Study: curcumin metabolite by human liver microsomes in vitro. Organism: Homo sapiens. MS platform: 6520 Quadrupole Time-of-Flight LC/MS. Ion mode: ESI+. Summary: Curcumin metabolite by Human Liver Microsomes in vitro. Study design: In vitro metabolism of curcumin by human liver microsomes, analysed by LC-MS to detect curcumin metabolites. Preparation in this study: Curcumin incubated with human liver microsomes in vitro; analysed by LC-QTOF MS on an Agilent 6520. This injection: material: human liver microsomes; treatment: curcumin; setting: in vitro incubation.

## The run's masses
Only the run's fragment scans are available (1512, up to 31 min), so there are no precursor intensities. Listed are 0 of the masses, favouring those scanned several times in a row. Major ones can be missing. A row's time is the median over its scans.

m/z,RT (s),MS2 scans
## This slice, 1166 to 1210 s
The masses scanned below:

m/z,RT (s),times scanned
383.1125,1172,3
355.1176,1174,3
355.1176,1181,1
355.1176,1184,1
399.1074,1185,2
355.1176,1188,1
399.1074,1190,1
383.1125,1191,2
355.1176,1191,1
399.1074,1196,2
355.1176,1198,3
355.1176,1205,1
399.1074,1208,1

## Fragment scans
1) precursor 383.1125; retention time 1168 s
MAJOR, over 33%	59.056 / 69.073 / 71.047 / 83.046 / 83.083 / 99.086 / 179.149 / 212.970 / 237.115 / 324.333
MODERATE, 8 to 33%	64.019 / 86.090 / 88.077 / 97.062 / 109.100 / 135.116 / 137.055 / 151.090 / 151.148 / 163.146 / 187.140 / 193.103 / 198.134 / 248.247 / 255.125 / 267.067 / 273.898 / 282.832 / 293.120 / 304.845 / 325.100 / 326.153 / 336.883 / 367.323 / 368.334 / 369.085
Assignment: Fragments with one fitting formula: 151.148 C11H19+, 135.116 C10H15+, 109.100 C8H13+, 64.019 C4H2N+.

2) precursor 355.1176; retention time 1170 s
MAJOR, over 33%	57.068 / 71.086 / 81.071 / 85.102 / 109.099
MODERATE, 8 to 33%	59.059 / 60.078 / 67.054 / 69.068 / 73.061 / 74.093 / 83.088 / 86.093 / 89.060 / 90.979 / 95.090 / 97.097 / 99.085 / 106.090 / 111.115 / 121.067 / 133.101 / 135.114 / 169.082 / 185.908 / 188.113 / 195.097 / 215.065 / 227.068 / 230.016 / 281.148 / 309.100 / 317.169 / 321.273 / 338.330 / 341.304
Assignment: Best ion formula, uncertain: C20H19O6+. This scan alone may not settle the call. Some main peaks are unassigned, so the spectrum may be mixed.

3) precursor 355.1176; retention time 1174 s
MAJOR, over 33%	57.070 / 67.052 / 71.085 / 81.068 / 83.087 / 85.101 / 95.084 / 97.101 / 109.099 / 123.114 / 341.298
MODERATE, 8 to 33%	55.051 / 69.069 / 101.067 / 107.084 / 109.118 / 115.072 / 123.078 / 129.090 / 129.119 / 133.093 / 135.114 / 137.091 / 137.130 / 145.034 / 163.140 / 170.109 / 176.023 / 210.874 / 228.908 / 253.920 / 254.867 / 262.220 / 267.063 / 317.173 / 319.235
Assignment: Assigned ions: 95.084 C7H11+, 71.085 C5H11+, 69.069 C5H9+, 57.070 C4H9+. Best ion formula, uncertain: C20H19O6+. Some main peaks are unassigned, so the spectrum may be mixed.

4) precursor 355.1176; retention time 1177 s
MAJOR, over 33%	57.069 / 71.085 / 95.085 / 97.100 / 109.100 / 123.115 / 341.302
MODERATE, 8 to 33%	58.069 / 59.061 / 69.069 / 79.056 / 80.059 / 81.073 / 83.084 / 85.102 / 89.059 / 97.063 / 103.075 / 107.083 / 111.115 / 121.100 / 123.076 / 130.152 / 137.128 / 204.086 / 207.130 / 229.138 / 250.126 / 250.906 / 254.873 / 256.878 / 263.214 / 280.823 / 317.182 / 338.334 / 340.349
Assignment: Fragments with one fitting formula: 109.100 C8H13+, 95.085 C7H11+, 71.085 C5H11+, 69.069 C5H9+, 57.069 C4H9+.

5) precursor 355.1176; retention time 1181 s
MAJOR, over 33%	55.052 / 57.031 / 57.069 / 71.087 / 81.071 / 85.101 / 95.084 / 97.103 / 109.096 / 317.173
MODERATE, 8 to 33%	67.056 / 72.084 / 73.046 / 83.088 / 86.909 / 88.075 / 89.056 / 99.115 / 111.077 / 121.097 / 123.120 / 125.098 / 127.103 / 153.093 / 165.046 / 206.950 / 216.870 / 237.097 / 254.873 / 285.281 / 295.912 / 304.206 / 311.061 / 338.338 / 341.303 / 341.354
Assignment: Best ion formula, uncertain: C20H19O6+. Some main peaks are unassigned, so the spectrum may be mixed.

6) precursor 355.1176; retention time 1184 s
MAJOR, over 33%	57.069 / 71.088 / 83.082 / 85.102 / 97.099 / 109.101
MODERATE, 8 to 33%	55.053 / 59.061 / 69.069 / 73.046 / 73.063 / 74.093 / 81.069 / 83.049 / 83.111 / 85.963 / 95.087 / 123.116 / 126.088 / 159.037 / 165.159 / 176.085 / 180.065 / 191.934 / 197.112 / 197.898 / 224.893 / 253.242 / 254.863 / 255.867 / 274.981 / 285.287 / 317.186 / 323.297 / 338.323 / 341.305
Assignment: Fragments: 109.101 C8H13+, 83.049 C5H7O+, 81.069 C6H9+, 69.069 C5H9+. Best ion formula, uncertain: C20H19O6+. Some main peaks are unassigned, so the spectrum may be mixed.

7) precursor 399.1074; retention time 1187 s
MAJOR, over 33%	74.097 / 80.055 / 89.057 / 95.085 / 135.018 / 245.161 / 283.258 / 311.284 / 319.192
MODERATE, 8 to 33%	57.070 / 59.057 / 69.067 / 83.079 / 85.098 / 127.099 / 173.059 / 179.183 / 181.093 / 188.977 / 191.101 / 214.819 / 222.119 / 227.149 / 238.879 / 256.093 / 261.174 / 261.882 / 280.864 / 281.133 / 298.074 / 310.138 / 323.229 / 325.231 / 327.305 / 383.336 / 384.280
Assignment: Fragments with one fitting formula: 95.085 C7H11+, 74.097 C4H12N+, 57.070 C4H9+.

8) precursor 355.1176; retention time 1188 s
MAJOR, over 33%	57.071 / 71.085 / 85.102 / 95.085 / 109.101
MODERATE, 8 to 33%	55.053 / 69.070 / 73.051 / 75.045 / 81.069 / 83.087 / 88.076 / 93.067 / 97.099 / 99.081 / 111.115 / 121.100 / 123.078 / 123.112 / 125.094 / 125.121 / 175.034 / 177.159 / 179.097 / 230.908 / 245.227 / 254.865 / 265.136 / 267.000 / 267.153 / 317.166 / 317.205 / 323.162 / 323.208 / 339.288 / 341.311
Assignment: Assigned product ions: 95.085 C7H11+, 71.085 C5H11+. Best ion formula, uncertain: C20H19O6+.

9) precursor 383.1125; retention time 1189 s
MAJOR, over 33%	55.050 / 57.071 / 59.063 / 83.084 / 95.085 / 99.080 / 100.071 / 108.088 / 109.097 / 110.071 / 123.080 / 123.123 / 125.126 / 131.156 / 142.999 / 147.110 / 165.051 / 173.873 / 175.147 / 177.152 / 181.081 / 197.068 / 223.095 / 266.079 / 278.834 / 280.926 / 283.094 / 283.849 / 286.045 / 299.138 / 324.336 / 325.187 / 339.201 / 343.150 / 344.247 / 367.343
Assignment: Best ion formula, uncertain: C21H19O7+. Some main peaks are unassigned, so the spectrum may be mixed.

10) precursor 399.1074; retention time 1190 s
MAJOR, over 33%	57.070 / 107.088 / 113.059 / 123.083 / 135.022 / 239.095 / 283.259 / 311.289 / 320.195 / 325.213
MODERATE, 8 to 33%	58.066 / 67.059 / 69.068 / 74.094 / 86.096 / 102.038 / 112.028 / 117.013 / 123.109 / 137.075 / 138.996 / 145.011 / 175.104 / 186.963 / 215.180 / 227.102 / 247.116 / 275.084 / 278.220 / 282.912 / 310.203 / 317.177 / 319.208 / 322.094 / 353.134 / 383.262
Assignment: Fragments with one fitting formula: 86.096 C5H12N+, 57.070 C4H9+. Often a marker: 86.096 (leucine or isoleucine immonium); isomers are possible.

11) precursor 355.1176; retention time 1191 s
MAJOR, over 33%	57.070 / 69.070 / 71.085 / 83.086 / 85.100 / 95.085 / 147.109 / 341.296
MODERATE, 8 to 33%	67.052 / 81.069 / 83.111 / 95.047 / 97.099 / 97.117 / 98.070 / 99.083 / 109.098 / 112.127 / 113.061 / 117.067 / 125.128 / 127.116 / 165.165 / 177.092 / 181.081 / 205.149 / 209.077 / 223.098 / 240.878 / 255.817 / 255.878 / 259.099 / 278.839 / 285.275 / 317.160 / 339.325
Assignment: Fragments: 95.085 C7H11+, 71.085 C5H11+, 57.070 C4H9+. Best ion formula, uncertain: C20H19O6+.

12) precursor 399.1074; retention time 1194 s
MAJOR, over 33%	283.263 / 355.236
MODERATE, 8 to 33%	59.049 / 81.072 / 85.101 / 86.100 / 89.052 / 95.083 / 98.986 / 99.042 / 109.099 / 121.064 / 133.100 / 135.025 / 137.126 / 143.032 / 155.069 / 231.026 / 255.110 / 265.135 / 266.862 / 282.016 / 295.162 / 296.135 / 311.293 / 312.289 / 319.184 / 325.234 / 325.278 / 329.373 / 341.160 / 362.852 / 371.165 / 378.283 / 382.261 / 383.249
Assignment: Fragments with one fitting formula: 133.100 C10H13+, 85.101 C6H13+, 59.049 C3H7O+.

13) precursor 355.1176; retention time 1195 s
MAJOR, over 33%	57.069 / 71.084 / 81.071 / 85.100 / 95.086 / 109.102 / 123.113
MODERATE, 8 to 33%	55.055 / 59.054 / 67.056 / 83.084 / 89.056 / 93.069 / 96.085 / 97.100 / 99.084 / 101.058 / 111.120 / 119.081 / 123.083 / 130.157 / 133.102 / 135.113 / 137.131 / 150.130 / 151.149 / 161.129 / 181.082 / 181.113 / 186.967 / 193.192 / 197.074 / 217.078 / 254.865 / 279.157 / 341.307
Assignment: Best ion formula, uncertain: C20H19O6+. Some main peaks are unassigned, so the spectrum may be mixed.

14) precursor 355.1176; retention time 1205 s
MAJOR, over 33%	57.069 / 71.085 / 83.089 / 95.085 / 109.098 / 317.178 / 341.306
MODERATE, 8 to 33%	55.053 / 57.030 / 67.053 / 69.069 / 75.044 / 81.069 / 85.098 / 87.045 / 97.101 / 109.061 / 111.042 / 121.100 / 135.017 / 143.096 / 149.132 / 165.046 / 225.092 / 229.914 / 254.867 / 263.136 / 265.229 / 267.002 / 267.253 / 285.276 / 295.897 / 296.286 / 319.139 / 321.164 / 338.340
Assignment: Fragment formulas: 95.085 C7H11+, 71.085 C5H11+. Best ion formula, uncertain: C20H19O6+.

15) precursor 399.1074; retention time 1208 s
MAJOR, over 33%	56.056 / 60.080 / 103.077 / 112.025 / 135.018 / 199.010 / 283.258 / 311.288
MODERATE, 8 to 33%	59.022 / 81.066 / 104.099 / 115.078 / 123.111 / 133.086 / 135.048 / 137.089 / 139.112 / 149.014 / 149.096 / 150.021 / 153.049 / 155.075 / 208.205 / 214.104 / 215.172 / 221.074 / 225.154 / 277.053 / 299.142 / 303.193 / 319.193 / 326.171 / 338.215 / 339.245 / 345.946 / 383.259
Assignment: Fragments with one fitting formula: 149.096 C10H13O+, 139.112 C9H15O+, 133.086 C6H13O3+. Often a marker: 133.086 (polyethylene glycol unit); isomers are possible.

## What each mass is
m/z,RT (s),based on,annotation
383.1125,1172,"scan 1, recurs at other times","unknown (perhaps background, or a peak's tail)"
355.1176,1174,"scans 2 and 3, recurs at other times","tentatively C20H19O6+ (the spectrum may be mixed) (perhaps background, or a peak's tail)"
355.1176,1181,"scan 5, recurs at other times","tentatively C20H19O6+ (the spectrum may be mixed) (perhaps background, or a peak's tail)"
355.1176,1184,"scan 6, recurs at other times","tentatively C20H19O6+ (the spectrum may be mixed) (perhaps background, or a peak's tail)"
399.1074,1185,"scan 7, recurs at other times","unknown (perhaps background, or a peak's tail)"
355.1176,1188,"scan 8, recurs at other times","tentatively C20H19O6+ (perhaps background, or a peak's tail)"
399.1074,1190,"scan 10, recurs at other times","unknown (perhaps background, or a peak's tail)"
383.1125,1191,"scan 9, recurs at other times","tentatively C21H19O7+ (the spectrum may be mixed) (perhaps background, or a peak's tail)"
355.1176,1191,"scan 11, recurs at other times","tentatively C20H19O6+ (perhaps background, or a peak's tail)"
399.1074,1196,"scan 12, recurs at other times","unknown (perhaps background, or a peak's tail)"
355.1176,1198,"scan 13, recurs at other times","tentatively C20H19O6+ (the spectrum may be mixed) (perhaps background, or a peak's tail)"
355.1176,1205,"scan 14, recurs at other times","tentatively C20H19O6+ (perhaps background, or a peak's tail)"
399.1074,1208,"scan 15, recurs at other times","unknown (perhaps background, or a peak's tail)"